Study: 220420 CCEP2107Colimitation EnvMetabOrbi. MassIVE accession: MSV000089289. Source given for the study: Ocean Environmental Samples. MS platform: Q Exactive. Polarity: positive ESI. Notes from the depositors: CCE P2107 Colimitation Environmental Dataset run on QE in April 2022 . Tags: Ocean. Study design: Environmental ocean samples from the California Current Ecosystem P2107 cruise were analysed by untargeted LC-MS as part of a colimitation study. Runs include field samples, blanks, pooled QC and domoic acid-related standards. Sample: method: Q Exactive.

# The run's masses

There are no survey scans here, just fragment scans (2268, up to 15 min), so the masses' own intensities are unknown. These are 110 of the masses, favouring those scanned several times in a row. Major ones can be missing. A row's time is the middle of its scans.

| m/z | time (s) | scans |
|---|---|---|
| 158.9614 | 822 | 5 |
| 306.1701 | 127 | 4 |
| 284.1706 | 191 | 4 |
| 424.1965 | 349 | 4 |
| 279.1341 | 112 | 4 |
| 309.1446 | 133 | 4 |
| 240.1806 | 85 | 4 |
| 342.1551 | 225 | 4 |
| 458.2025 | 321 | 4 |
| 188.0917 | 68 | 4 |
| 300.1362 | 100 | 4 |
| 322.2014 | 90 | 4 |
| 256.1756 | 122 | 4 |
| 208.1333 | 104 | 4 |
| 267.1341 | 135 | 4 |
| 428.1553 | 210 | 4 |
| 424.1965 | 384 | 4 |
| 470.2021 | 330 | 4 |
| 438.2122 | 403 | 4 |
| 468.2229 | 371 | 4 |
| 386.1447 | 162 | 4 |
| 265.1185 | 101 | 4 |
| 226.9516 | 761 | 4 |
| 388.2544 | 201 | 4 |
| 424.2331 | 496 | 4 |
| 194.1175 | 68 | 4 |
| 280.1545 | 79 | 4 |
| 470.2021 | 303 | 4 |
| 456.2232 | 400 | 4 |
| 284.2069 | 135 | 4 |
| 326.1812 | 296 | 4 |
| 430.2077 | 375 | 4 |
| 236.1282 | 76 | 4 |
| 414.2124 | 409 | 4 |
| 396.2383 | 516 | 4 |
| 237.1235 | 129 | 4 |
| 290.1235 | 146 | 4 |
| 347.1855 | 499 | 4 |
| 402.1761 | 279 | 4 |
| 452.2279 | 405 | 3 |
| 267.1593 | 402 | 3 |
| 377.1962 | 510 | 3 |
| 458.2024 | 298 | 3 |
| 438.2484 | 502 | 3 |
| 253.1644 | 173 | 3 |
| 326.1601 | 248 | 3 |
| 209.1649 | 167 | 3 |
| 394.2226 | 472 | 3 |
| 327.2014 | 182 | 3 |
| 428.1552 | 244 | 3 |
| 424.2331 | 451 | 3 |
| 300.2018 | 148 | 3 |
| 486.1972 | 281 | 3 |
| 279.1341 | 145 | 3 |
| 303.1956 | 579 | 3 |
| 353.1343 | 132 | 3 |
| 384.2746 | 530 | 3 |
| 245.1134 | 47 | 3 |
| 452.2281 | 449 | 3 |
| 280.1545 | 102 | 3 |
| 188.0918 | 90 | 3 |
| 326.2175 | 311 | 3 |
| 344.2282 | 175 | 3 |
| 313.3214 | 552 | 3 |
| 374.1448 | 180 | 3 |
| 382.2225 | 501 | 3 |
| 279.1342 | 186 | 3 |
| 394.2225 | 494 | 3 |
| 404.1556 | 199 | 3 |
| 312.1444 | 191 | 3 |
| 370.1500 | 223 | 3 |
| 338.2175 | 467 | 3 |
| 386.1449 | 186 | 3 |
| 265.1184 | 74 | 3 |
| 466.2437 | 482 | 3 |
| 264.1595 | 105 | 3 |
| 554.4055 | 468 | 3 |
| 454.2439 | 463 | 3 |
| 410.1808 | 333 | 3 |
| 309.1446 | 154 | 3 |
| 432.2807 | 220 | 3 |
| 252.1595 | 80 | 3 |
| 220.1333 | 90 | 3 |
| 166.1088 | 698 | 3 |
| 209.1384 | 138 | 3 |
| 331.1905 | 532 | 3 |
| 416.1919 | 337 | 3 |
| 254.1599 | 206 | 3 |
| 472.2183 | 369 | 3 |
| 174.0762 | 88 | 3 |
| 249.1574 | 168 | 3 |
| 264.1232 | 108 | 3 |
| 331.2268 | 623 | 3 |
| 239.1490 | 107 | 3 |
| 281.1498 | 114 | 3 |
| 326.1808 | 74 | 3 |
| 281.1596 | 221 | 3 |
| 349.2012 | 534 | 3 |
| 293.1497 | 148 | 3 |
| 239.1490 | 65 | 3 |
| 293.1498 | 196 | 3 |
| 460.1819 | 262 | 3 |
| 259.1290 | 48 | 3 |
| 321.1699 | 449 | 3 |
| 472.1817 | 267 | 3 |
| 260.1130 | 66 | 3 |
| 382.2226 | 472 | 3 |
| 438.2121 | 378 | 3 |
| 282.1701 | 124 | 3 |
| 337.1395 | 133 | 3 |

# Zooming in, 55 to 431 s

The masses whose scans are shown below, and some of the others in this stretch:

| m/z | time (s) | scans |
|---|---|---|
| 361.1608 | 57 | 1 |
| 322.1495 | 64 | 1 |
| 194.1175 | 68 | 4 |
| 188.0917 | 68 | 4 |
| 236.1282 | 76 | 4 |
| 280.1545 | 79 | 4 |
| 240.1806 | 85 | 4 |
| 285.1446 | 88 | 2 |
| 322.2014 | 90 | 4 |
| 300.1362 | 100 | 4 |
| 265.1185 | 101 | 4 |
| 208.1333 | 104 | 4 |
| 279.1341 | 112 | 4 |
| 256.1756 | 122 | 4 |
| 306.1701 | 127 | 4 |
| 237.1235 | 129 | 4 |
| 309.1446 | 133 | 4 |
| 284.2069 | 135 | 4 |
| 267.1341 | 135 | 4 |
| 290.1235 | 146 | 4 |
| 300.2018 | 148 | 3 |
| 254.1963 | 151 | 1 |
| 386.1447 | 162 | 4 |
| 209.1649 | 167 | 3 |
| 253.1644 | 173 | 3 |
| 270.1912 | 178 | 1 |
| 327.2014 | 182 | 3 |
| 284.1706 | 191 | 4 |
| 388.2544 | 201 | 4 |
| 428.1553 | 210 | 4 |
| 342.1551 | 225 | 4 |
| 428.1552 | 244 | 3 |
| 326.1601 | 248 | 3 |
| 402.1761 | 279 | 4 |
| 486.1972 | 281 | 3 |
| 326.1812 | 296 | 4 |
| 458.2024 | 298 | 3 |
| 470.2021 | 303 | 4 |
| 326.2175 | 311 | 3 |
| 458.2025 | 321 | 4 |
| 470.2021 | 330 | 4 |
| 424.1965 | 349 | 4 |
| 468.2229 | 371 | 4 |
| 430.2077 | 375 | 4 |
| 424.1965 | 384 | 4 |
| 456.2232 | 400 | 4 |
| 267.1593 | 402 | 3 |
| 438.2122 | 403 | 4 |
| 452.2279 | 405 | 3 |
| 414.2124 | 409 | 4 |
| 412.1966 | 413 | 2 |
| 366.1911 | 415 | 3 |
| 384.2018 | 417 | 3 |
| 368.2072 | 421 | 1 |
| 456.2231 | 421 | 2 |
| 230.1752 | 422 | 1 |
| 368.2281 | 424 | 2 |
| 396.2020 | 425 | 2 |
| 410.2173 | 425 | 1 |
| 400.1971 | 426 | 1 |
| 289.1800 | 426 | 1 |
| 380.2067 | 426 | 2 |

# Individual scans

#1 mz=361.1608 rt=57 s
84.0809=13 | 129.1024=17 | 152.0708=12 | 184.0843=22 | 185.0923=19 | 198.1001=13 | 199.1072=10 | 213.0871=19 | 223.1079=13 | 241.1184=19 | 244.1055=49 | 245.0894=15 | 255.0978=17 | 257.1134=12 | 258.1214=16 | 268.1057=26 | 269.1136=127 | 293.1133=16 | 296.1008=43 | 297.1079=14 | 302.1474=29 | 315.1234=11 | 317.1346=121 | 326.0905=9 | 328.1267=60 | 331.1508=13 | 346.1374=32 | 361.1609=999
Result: C15H25N2O8+; most likely C15H24N2O8 as [M+H]+. No structure assigned. Confidence 1.00. Likely class: Carboxylic acids and derivatives.
Assigned peaks: 84.0809 = C5H10N+; 129.1024 = C6H13N2O+; 152.0708 = C8H10NO2+; 184.0843 = C8H12N2O3+•; 185.0923 = C8H13N2O3+; 198.1001 = C9H14N2O3+•; 199.1072 = C9H15N2O3+; 213.0871 = C9H13N2O4+; 223.1079 = C11H15N2O3+; 241.1184 = C11H17N2O4+; 244.1055 = C10H16N2O5+•; 245.0894 = C10H15NO6+•; 255.0978 = C11H15N2O5+; 257.1134 = C11H17N2O5+; 258.1214 = C11H18N2O5+•; 268.1057 = C12H16N2O5+•; 269.1136 = C12H17N2O5+ loss of C3H8O3; 293.1133 = C14H17N2O5+; 296.1008 = C13H16N2O6+•; 297.1079 = C13H17N2O6+; 302.1474 = C13H22N2O6+•; 317.1346 = C13H21N2O7+ loss of C2H4O; 328.1267 = C14H20N2O7+•; 331.1508 = C14H23N2O7+ loss of CH2O; 346.1374 = C14H22N2O8+•; 361.1609 = precursor
Structure candidates for C15H24N2O8 [M+H]+, most likely first: COC1=C(NC(C(=O)O)C(C)O)CC(O)(CO)CC1=NC=C(O)CO (in silico) (0.06); COC1=C(NCC(C)=O)CC(O)(CO)C(O)C1=NC(C(=O)O)C(C)O (0.04); other (0.90)

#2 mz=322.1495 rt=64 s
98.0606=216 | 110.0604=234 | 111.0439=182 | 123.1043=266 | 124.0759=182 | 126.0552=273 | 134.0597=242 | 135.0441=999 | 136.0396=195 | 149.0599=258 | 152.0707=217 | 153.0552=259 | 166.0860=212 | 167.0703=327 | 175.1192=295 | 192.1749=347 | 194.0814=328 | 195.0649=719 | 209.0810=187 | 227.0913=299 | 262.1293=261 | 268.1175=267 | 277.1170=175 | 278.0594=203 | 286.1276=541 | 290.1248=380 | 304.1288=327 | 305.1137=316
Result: C13H24NO8+; most likely C13H23NO8 as [M+H]+. No structure assigned. Confidence 0.92.
Assigned peaks: 98.0606 = C5H8NO+; 110.0604 = C6H8NO+; 111.0439 = C6H7O2+; 124.0759 = C7H10NO+; 126.0552 = C6H8NO2+; 134.0597 = C8H8NO+; 135.0441 = C8H7O2+; 136.0396 = C7H6NO2+; 149.0599 = C9H9O2+; 152.0707 = C8H10NO2+; 153.0552 = C8H9O3+; 166.0860 = C9H12NO2+; 167.0703 = C9H11O3+; 194.0814 = C10H12NO3+; 195.0649 = C10H11O4+; 209.0810 = C11H13O4+; 227.0913 = C11H15O5+; 262.1293 = C11H20NO6+ loss of C2H4O2; 268.1175 = C13H18NO5+ loss of 3 H2O

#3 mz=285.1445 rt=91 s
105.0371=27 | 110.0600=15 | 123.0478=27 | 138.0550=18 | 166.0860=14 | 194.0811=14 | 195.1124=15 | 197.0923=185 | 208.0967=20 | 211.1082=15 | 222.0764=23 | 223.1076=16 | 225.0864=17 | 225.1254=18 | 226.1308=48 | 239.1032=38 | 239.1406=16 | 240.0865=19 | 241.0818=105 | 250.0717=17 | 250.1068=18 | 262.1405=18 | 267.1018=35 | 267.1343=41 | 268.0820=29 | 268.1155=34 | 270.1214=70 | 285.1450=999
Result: C13H21N2O5+; most likely C13H20N2O5 as [M+H]+. No structure assigned. This scan alone may not settle the call. Confidence 0.88.
Assigned peaks: 110.0600 = C6H8NO+; 138.0550 = C7H8NO2+; 166.0860 = C9H12NO2+; 194.0811 = C10H12NO3+ loss of C3H9NO2; 195.1124 = C10H15N2O2+ loss of C3H6O3; 197.0923 = C9H13N2O3+ loss of C4H8O2; 208.0967 = C11H14NO3+ loss of C2H7NO2; 211.1082 = C10H15N2O3+ loss of C3H6O2; 222.0764 = C11H12NO4+; 223.1076 = C11H15N2O3+ loss of C2H6O2; 225.0864 = C10H13N2O4+ loss of C3H8O; 226.1308 = C11H18N2O3+•; 239.1032 = C11H15N2O4+ loss of C2H6O; 240.0865 = C11H14NO5+ loss of C2H7N; 241.0818 = C10H13N2O5+ loss of C3H8; 250.1068 = C13H16NO4+ loss of H2O + NH3; 267.1343 = C13H19N2O4+ loss of H2O; 270.1214 = C12H18N2O5+•; 285.1450 = precursor
Structure candidates for C13H20N2O5 [M+H]+, most likely first: Palythene, CC=CNC1=C(OC)C(=NCC(=O)O)CC(O)(CO)C1 (0.19); other (0.81)

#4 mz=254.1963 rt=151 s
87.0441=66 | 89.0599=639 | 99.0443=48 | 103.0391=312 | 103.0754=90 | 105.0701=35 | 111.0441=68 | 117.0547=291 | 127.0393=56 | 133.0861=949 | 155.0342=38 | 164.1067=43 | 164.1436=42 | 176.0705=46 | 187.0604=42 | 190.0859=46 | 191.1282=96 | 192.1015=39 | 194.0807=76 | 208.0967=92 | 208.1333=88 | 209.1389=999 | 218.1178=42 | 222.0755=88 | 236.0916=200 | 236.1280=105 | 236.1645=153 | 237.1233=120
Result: C11H28NO5+; most likely C11H24O5 as [M+NH4]+. No structure assigned. Confidence 0.90.
Assigned peaks: 87.0441 = C4H7O2+; 89.0599 = C4H9O2+; 99.0443 = C5H7O2+; 103.0391 = C4H7O3+; 103.0754 = C5H11O2+; 111.0441 = C6H7O2+; 117.0547 = C5H9O3+; 133.0861 = C6H13O3+; 164.1436 = C11H18N+; 191.1282 = C9H19O4+; 209.1389 = C9H21O5+ loss of C2H7N

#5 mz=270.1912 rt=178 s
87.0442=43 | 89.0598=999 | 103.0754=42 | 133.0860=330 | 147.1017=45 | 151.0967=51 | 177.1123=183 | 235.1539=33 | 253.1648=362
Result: C11H28NO6+; most likely C11H24O6 as [M+NH4]+. No structure assigned. Confidence 0.98. Likely class: Organooxygen compounds.
Assigned peaks: 87.0442 = C4H7O2+; 89.0598 = C4H9O2+; 103.0754 = C5H11O2+; 133.0860 = C6H13O3+; 147.1017 = C7H15O3+; 151.0967 = C6H15O4+; 177.1123 = C8H17O4+; 253.1648 = C11H25O6+ loss of NH3
Structure candidates for C11H24O6 [M+NH4]+, most likely first: CC(CO)OCCOCCOCCOCCO (in silico) (0.10); CC(O)COCCOCCOCCOCCO (0.10); 2,5,8,11,14-Pentaoxahexadecan-16-ol, COCCOCCOCCOCCOCCO (0.07); other (0.73)

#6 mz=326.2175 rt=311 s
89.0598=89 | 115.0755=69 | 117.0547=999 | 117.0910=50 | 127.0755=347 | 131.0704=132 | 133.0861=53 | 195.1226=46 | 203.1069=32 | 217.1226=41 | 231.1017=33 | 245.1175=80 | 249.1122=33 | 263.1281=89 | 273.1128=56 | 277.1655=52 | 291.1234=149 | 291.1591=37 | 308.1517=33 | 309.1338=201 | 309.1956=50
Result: Ion formula probably C14H32NO7+. Confidence 0.56.
Assigned peaks: 89.0598 = C4H9O2+; 115.0755 = C6H11O2+; 117.0547 = C5H9O3+; 117.0910 = C6H13O2+; 127.0755 = C7H11O2+; 131.0704 = C6H11O3+; 133.0861 = C6H13O3+; 195.1226 = C8H19O5+; 277.1655 = C13H25O6+

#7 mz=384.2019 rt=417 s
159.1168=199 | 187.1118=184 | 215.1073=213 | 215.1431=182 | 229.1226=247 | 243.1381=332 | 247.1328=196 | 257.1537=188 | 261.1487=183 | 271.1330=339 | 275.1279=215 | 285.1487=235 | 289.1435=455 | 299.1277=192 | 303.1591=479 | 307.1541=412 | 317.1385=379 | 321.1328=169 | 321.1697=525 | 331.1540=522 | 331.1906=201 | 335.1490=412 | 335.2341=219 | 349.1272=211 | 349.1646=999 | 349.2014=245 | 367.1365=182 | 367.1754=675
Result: C19H30NO7+; most likely C19H26O7 as [M+NH4]+. No structure assigned. Confidence 0.97.
Assigned peaks: 159.1168 = C12H15+; 187.1118 = C13H15O+; 215.1431 = C15H19O+; 243.1381 = C16H19O2+; 247.1328 = C15H19O3+; 257.1537 = C17H21O2+; 261.1487 = C16H21O3+; 271.1330 = C17H19O3+; 275.1279 = C16H19O4+; 285.1487 = C18H21O3+; 289.1435 = C17H21O4+; 299.1277 = C18H19O4+; 303.1591 = C18H23O4+; 307.1541 = C17H23O5+ loss of C2H7NO2; 317.1385 = C18H21O5+; 321.1328 = C17H21O6+; 321.1697 = C18H25O5+ loss of CH5NO2; 331.1540 = C19H23O5+ loss of 2 H2O + NH3; 335.1490 = C18H23O6+; 349.1646 = C19H25O6+ loss of H2O + NH3; 367.1754 = C19H27O7+ loss of NH3

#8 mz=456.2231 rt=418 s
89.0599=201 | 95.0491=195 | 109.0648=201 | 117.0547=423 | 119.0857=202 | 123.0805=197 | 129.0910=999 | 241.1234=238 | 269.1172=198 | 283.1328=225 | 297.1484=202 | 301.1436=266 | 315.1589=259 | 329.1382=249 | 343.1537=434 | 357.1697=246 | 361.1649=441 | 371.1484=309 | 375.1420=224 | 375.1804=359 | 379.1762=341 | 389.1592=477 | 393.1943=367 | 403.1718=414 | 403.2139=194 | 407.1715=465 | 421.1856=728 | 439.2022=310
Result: C22H34NO9+; most likely C22H30O9 as [M+NH4]+. No structure assigned. Confidence 0.98.
Assigned peaks: 89.0599 = C4H9O2+; 95.0491 = C6H7O+; 109.0648 = C7H9O+; 117.0547 = C5H9O3+; 119.0857 = C9H11+; 123.0805 = C8H11O+; 129.0910 = C7H13O2+; 241.1234 = C16H17O2+; 297.1484 = C19H21O3+; 315.1589 = C19H23O4+; 329.1382 = C19H21O5+; 343.1537 = C20H23O5+; 357.1697 = C21H25O5+; 361.1649 = C20H25O6+; 371.1484 = C21H23O6+; 375.1804 = C21H27O6+; 379.1762 = C20H27O7+ loss of C2H7NO2; 389.1592 = C21H25O7+; 407.1715 = C21H27O8+; 421.1856 = C22H29O8+ loss of H2O + NH3

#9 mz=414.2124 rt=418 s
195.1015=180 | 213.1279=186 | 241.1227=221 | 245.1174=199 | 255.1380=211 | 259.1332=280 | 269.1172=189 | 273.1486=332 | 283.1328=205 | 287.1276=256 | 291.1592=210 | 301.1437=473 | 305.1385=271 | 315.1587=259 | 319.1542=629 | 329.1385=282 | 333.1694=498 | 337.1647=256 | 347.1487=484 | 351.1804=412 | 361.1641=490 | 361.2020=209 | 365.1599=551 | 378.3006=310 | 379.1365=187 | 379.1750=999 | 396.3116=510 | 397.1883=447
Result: C20H32NO8+; most likely C20H28O8 as [M+NH4]+. No structure assigned. Confidence 0.97.
Assigned peaks: 195.1015 = C11H15O3+; 213.1279 = C15H17O+; 255.1380 = C17H19O2+; 269.1172 = C17H17O3+; 273.1486 = C17H21O3+; 283.1328 = C18H19O3+; 287.1276 = C17H19O4+; 291.1592 = C17H23O4+; 301.1437 = C18H21O4+; 305.1385 = C17H21O5+; 315.1587 = C19H23O4+; 319.1542 = C18H23O5+; 329.1385 = C19H21O5+; 333.1694 = C19H25O5+; 337.1647 = C18H25O6+ loss of C2H7NO2; 347.1487 = C19H23O6+; 351.1804 = C19H27O6+ loss of CH5NO2; 361.1641 = C20H25O6+ loss of 2 H2O + NH3; 365.1599 = C19H25O7+; 379.1750 = C20H27O7+ loss of H2O + NH3

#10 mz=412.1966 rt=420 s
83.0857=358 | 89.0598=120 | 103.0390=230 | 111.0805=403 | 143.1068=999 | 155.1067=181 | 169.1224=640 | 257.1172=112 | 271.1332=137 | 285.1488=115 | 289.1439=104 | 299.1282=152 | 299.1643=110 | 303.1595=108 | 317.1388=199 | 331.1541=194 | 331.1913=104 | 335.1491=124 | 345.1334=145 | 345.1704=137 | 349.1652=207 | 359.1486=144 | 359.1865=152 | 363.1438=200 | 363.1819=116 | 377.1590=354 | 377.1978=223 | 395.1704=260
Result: C20H30NO8+; most likely C20H26O8 as [M+NH4]+. No structure assigned. Confidence 0.99.
Assigned peaks: 83.0857 = C6H11+; 89.0598 = C4H9O2+; 103.0390 = C4H7O3+; 111.0805 = C7H11O+; 143.1068 = C8H15O2+; 155.1067 = C9H15O2+; 169.1224 = C10H17O2+; 271.1332 = C17H19O3+; 285.1488 = C18H21O3+; 289.1439 = C17H21O4+; 299.1282 = C18H19O4+; 299.1643 = C19H23O3+; 303.1595 = C18H23O4+; 317.1388 = C18H21O5+; 331.1541 = C19H23O5+; 335.1491 = C18H23O6+ loss of C2H7NO2; 345.1334 = C19H21O6+; 349.1652 = C19H25O6+ loss of CH5NO2; 359.1486 = C20H23O6+ loss of 2 H2O + NH3; 363.1438 = C19H23O7+; 377.1590 = C20H25O7+ loss of H2O + NH3; 395.1704 = C20H27O8+ loss of NH3

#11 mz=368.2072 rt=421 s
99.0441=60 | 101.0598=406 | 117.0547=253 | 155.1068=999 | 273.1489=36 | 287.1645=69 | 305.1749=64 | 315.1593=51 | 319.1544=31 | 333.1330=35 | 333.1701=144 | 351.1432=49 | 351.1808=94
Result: C19H30NO6+; most likely C19H26O6 as [M+NH4]+. No structure assigned. Confidence 0.88.
Assigned peaks: 99.0441 = C5H7O2+; 101.0598 = C5H9O2+; 117.0547 = C5H9O3+; 155.1068 = C9H15O2+; 287.1645 = C18H23O3+; 305.1749 = C18H25O4+ loss of CH5NO2; 315.1593 = C19H23O4+ loss of 2 H2O + NH3; 333.1701 = C19H25O5+ loss of H2O + NH3; 351.1808 = C19H27O6+ loss of NH3

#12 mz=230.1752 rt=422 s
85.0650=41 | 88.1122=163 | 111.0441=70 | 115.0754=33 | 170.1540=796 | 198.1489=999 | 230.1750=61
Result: C12H24NO3+; most likely C12H23NO3 as [M+H]+. No structure assigned. Confidence 1.00. Likely class: Fatty Acyls.
Assigned peaks: 85.0650 = C5H9O+; 88.1122 = C5H14N+; 111.0441 = C6H7O2+; 170.1540 = C10H20NO+ loss of C2H4O2; 198.1489 = C11H20NO2+ loss of CH4O; 230.1750 = precursor

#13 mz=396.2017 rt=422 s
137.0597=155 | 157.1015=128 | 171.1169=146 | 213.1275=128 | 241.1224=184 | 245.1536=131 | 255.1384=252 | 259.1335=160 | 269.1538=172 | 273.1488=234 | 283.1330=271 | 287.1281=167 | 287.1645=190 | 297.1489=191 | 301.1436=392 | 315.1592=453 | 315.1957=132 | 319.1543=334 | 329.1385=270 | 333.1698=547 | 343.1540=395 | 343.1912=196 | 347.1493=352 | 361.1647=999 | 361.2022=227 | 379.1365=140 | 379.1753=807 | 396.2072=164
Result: C20H30NO7+; most likely C20H26O7 as [M+NH4]+. No structure assigned. Confidence 0.96.
Assigned peaks: 137.0597 = C8H9O2+; 157.1015 = C12H13+; 171.1169 = C13H15+; 213.1275 = C15H17O+; 245.1536 = C16H21O2+; 255.1384 = C17H19O2+; 259.1335 = C16H19O3+; 269.1538 = C18H21O2+; 273.1488 = C17H21O3+; 283.1330 = C18H19O3+; 287.1281 = C17H19O4+; 287.1645 = C18H23O3+; 297.1489 = C19H21O3+; 301.1436 = C18H21O4+; 315.1592 = C19H23O4+; 319.1543 = C18H23O5+ loss of C2H7NO2; 329.1385 = C19H21O5+; 333.1698 = C19H25O5+ loss of CH5NO2; 343.1540 = C20H23O5+ loss of 2 H2O + NH3; 347.1493 = C19H23O6+; 361.1647 = C20H25O6+ loss of H2O + NH3; 379.1753 = C20H27O7+ loss of NH3

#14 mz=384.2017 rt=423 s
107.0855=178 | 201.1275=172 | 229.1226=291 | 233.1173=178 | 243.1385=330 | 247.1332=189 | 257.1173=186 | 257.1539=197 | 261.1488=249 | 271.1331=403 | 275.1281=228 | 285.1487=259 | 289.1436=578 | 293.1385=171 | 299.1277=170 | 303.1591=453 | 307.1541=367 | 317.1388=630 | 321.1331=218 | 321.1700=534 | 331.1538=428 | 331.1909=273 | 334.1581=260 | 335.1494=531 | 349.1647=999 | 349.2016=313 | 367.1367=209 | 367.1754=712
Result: C19H30NO7+; most likely C19H26O7 as [M+NH4]+. No structure assigned. Confidence 0.98.
Assigned peaks: 107.0855 = C8H11+; 201.1275 = C14H17O+; 233.1173 = C14H17O3+; 243.1385 = C16H19O2+; 247.1332 = C15H19O3+; 257.1173 = C16H17O3+; 257.1539 = C17H21O2+; 261.1488 = C16H21O3+; 271.1331 = C17H19O3+; 275.1281 = C16H19O4+; 285.1487 = C18H21O3+; 289.1436 = C17H21O4+; 293.1385 = C16H21O5+ loss of C3H9NO2; 299.1277 = C18H19O4+; 303.1591 = C18H23O4+; 307.1541 = C17H23O5+ loss of C2H7NO2; 317.1388 = C18H21O5+; 321.1331 = C17H21O6+; 321.1700 = C18H25O5+ loss of CH5NO2; 331.1538 = C19H23O5+ loss of 2 H2O + NH3; 335.1494 = C18H23O6+; 349.1647 = C19H25O6+ loss of H2O + NH3; 367.1754 = C19H27O7+ loss of NH3

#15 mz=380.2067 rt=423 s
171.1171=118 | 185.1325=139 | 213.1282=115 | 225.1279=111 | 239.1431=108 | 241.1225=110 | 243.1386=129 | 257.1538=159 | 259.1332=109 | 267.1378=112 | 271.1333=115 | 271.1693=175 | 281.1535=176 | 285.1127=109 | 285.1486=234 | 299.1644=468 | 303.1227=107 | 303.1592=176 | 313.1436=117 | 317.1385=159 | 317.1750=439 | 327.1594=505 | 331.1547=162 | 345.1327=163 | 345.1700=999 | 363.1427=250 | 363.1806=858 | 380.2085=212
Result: C20H30NO6+; most likely C20H26O6 as [M+NH4]+. No structure assigned. Confidence 0.96.
Assigned peaks: 171.1171 = C13H15+; 185.1325 = C14H17+; 213.1282 = C15H17O+; 239.1431 = C17H19O+; 243.1386 = C16H19O2+; 257.1538 = C17H21O2+; 259.1332 = C16H19O3+; 267.1378 = C18H19O2+; 271.1333 = C17H19O3+; 271.1693 = C18H23O2+; 281.1535 = C19H21O2+; 285.1127 = C17H17O4+; 285.1486 = C18H21O3+; 299.1644 = C19H23O3+; 303.1227 = C17H19O5+; 303.1592 = C18H23O4+ loss of C2H7NO2; 313.1436 = C19H21O4+; 317.1385 = C18H21O5+; 317.1750 = C19H25O4+ loss of CH5NO2; 327.1594 = C20H23O4+ loss of 2 H2O + NH3; 331.1547 = C19H23O5+; 345.1700 = C20H25O5+ loss of H2O + NH3; 363.1806 = C20H27O6+ loss of NH3; 380.2085 = precursor

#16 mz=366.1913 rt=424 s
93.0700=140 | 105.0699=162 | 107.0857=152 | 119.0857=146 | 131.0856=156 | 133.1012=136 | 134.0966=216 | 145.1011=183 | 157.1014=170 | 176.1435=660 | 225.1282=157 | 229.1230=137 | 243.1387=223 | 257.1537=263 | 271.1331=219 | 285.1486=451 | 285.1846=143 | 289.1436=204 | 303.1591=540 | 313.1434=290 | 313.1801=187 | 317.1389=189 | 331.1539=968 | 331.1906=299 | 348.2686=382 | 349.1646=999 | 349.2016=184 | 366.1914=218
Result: Ion formula C19H28NO6+; adduct and structure open. Confidence 1.00.
Assigned peaks: 93.0700 = C7H9+; 105.0699 = C8H9+; 107.0857 = C8H11+; 119.0857 = C9H11+; 131.0856 = C10H11+; 133.1012 = C10H13+; 145.1011 = C11H13+; 157.1014 = C12H13+; 176.1435 = C12H18N+; 225.1282 = C16H17O+; 229.1230 = C15H17O2+; 243.1387 = C16H19O2+; 257.1537 = C17H21O2+; 271.1331 = C17H19O3+; 285.1486 = C18H21O3+; 289.1436 = C17H21O4+ loss of C2H7NO2; 303.1591 = C18H23O4+ loss of CH5NO2; 313.1434 = C19H21O4+ loss of 2 H2O + NH3; 317.1389 = C18H21O5+; 331.1539 = C19H23O5+ loss of H2O + NH3; 349.1646 = C19H25O6+ loss of NH3; 366.1914 = precursor

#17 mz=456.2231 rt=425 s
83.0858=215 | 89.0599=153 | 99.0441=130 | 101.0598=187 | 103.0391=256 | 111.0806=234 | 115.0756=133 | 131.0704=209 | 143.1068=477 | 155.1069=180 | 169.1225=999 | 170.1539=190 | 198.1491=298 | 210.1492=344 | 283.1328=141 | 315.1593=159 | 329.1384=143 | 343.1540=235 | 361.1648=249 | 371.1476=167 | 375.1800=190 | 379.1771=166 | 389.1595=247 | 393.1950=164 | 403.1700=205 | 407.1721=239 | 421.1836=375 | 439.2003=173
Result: Ion formula C22H34NO9+; adduct and structure open. Confidence 0.98.
Assigned peaks: 83.0858 = C6H11+; 89.0599 = C4H9O2+; 99.0441 = C5H7O2+; 101.0598 = C5H9O2+; 103.0391 = C4H7O3+; 111.0806 = C7H11O+; 115.0756 = C6H11O2+; 131.0704 = C6H11O3+; 143.1068 = C8H15O2+; 155.1069 = C9H15O2+; 169.1225 = C10H17O2+; 170.1539 = C10H20NO+; 198.1491 = C11H20NO2+; 210.1492 = C12H20NO2+; 315.1593 = C19H23O4+; 329.1384 = C19H21O5+; 343.1540 = C20H23O5+; 361.1648 = C20H25O6+; 375.1800 = C21H27O6+; 389.1595 = C21H25O7+

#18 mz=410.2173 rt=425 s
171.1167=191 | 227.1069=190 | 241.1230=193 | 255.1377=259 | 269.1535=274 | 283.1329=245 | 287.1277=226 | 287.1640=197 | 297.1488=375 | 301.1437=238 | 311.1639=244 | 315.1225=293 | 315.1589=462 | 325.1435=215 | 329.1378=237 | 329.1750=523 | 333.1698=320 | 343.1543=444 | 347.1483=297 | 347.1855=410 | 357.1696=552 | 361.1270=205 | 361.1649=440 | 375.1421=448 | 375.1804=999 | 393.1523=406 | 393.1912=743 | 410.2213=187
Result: C21H32NO7+; most likely C21H28O7 as [M+NH4]+. No structure assigned. Confidence 0.98.
Assigned peaks: 171.1167 = C13H15+; 269.1535 = C18H21O2+; 283.1329 = C18H19O3+; 287.1640 = C18H23O3+; 297.1488 = C19H21O3+; 301.1437 = C18H21O4+; 311.1639 = C20H23O3+; 315.1225 = C18H19O5+; 315.1589 = C19H23O4+; 325.1435 = C20H21O4+; 329.1378 = C19H21O5+; 329.1750 = C20H25O4+; 333.1698 = C19H25O5+ loss of C2H7NO2; 343.1543 = C20H23O5+; 347.1483 = C19H23O6+; 347.1855 = C20H27O5+ loss of CH5NO2; 357.1696 = C21H25O5+ loss of 2 H2O + NH3; 361.1649 = C20H25O6+; 375.1804 = C21H27O6+ loss of H2O + NH3; 393.1912 = C21H29O7+ loss of NH3; 410.2213 = precursor

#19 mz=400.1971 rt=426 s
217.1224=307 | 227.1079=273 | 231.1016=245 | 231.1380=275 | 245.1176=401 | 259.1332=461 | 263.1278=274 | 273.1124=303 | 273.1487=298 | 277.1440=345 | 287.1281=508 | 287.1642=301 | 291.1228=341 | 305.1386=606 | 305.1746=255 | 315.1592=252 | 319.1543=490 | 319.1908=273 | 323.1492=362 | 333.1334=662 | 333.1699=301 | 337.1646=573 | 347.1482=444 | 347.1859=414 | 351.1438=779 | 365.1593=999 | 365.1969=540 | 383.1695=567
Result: C19H30NO8+; most likely C19H26O8 as [M+NH4]+. No structure assigned. Confidence 0.99.
Assigned peaks: 217.1224 = C14H17O2+; 231.1380 = C15H19O2+; 259.1332 = C16H19O3+; 263.1278 = C15H19O4+; 273.1124 = C16H17O4+; 273.1487 = C17H21O3+; 277.1440 = C16H21O4+; 287.1281 = C17H19O4+; 287.1642 = C18H23O3+; 291.1228 = C16H19O5+; 305.1386 = C17H21O5+; 305.1746 = C18H25O4+ loss of CH5NO4; 319.1543 = C18H23O5+; 323.1492 = C17H23O6+ loss of C2H7NO2; 333.1334 = C18H21O6+; 337.1646 = C18H25O6+ loss of CH5NO2; 347.1482 = C19H23O6+ loss of 2 H2O + NH3; 351.1438 = C18H23O7+; 365.1593 = C19H25O7+ loss of H2O + NH3; 383.1695 = C19H27O8+ loss of NH3

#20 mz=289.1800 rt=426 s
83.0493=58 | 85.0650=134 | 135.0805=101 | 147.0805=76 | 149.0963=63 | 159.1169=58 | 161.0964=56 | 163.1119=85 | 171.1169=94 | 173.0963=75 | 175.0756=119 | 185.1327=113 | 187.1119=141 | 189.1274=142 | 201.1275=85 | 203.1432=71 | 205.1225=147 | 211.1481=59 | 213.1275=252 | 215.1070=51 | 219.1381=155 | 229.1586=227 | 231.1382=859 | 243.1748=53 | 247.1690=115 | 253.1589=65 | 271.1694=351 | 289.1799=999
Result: Ion formula C18H25O3+; adduct and structure open. Confidence 1.00.
Assigned peaks: 83.0493 = C5H7O+; 85.0650 = C5H9O+; 135.0805 = C9H11O+; 147.0805 = C10H11O+; 149.0963 = C10H13O+; 159.1169 = C12H15+; 161.0964 = C11H13O+; 163.1119 = C11H15O+; 171.1169 = C13H15+; 173.0963 = C12H13O+; 175.0756 = C11H11O2+; 185.1327 = C14H17+; 187.1119 = C13H15O+; 189.1274 = C13H17O+; 201.1275 = C14H17O+ loss of C4H8O2; 203.1432 = C14H19O+ loss of C4H6O2; 205.1225 = C13H17O2+ loss of C5H8O; 211.1481 = C16H19+ loss of C2H6O3; 213.1275 = C15H17O+ loss of C3H8O2; 215.1070 = C14H15O2+ loss of C4H10O; 219.1381 = C14H19O2+ loss of C4H6O; 229.1586 = C16H21O+ loss of C2H4O2; 231.1382 = C15H19O2+ loss of C3H6O; 243.1748 = C17H23O+ loss of CH2O2; 247.1690 = C16H23O2+ loss of C2H2O; 253.1589 = C18H21O+ loss of 2 H2O; 271.1694 = C18H23O2+ loss of H2O; 289.1799 = precursor

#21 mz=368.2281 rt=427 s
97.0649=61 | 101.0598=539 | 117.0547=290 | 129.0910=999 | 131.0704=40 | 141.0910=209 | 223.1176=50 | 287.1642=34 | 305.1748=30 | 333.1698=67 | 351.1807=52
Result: C16H34NO8+; most likely C16H30O8 as [M+NH4]+. No structure assigned. Confidence 0.93.
Assigned peaks: 97.0649 = C6H9O+; 101.0598 = C5H9O2+; 117.0547 = C5H9O3+; 129.0910 = C7H13O2+; 131.0704 = C6H11O3+; 141.0910 = C8H13O2+; 223.1176 = C9H19O6+

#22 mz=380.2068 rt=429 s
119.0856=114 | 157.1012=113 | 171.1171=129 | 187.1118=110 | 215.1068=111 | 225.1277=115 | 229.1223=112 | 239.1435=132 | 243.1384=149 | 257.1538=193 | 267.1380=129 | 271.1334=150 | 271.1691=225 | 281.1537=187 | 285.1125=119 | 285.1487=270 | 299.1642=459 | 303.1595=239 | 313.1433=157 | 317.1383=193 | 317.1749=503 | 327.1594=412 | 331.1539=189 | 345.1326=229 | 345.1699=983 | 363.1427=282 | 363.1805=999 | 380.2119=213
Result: C20H30NO6+; most likely C20H26O6 as [M+NH4]+. No structure assigned. Confidence 0.98.
Assigned peaks: 119.0856 = C9H11+; 157.1012 = C12H13+; 171.1171 = C13H15+; 187.1118 = C13H15O+; 215.1068 = C14H15O2+; 229.1223 = C15H17O2+; 239.1435 = C17H19O+; 243.1384 = C16H19O2+; 257.1538 = C17H21O2+; 267.1380 = C18H19O2+; 271.1334 = C17H19O3+; 271.1691 = C18H23O2+; 281.1537 = C19H21O2+; 285.1125 = C17H17O4+; 285.1487 = C18H21O3+; 299.1642 = C19H23O3+; 303.1595 = C18H23O4+ loss of C2H7NO2; 313.1433 = C19H21O4+; 317.1383 = C18H21O5+; 317.1749 = C19H25O4+ loss of CH5NO2; 327.1594 = C20H23O4+ loss of 2 H2O + NH3; 331.1539 = C19H23O5+; 345.1699 = C20H25O5+ loss of H2O + NH3; 363.1805 = C20H27O6+ loss of NH3

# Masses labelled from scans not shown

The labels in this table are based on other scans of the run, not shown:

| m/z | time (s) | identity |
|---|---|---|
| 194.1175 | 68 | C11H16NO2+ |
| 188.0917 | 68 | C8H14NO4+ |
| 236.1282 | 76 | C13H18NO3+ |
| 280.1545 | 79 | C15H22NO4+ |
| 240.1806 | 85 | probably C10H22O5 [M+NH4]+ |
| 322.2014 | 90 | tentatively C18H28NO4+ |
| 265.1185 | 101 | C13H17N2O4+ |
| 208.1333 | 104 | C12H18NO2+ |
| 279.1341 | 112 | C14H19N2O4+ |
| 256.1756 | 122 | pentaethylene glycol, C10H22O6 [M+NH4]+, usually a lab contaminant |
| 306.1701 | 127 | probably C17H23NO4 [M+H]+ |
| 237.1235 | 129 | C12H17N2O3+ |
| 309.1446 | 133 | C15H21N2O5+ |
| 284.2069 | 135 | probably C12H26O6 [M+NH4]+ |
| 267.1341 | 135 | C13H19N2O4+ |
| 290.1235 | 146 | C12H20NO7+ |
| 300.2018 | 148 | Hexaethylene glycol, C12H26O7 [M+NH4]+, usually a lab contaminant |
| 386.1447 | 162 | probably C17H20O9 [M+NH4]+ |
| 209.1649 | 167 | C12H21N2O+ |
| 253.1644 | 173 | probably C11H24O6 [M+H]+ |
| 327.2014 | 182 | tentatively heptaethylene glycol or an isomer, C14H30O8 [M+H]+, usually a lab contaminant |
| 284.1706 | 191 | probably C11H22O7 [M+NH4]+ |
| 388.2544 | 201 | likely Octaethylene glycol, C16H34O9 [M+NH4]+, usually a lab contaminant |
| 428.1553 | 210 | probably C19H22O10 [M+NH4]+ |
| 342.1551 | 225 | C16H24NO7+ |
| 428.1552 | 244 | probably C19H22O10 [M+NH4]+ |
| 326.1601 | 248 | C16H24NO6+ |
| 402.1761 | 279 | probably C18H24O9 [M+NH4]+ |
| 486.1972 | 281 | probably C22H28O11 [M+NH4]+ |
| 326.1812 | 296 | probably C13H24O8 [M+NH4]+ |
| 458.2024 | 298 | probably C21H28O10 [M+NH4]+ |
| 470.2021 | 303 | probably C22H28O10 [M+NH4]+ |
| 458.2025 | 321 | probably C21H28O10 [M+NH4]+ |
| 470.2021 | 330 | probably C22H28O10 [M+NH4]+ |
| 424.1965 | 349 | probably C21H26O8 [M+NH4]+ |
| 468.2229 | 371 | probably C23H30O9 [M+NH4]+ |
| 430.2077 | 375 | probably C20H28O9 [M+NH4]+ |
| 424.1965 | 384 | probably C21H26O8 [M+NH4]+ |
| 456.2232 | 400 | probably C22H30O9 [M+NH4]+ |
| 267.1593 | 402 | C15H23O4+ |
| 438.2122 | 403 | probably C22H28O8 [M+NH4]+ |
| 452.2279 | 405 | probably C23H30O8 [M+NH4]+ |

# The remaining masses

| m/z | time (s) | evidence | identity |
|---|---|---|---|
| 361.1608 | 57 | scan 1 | probably C15H24N2O8 [M+H]+ |
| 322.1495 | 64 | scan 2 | probably C13H23NO8 [M+H]+ |
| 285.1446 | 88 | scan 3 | probably C13H20N2O5 [M+H]+ |
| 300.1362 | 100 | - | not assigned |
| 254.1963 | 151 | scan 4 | probably C11H24O5 [M+NH4]+ |
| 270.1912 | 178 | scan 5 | probably C11H24O6 [M+NH4]+ |
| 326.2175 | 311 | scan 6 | tentatively C14H32NO7+ |
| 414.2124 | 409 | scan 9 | probably C20H28O8 [M+NH4]+ |
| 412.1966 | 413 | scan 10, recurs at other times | probably C20H26O8 [M+NH4]+ (perhaps background, or a peak's tail) |
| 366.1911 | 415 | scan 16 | C19H28NO6+ |
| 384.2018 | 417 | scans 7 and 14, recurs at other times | probably C19H26O7 [M+NH4]+ (perhaps background, or a peak's tail) |
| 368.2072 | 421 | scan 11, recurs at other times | probably C19H26O6 [M+NH4]+ (perhaps background, or a peak's tail) |
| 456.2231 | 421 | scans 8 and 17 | probably C22H30O9 [M+NH4]+ |
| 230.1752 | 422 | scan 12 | probably C12H23NO3 [M+H]+ |
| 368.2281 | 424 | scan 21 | probably C16H30O8 [M+NH4]+, in a PEG-type series, so probably a contaminant |
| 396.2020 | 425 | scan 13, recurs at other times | probably C20H26O7 [M+NH4]+ (perhaps background, or a peak's tail) |
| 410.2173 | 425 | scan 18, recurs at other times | probably C21H28O7 [M+NH4]+ (perhaps background, or a peak's tail) |
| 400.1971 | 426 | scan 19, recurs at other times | probably C19H26O8 [M+NH4]+ (perhaps background, or a peak's tail) |
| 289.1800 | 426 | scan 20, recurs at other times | C18H25O3+ (perhaps background, or a peak's tail) |
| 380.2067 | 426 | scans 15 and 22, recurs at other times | probably C20H26O6 [M+NH4]+ (perhaps background, or a peak's tail) |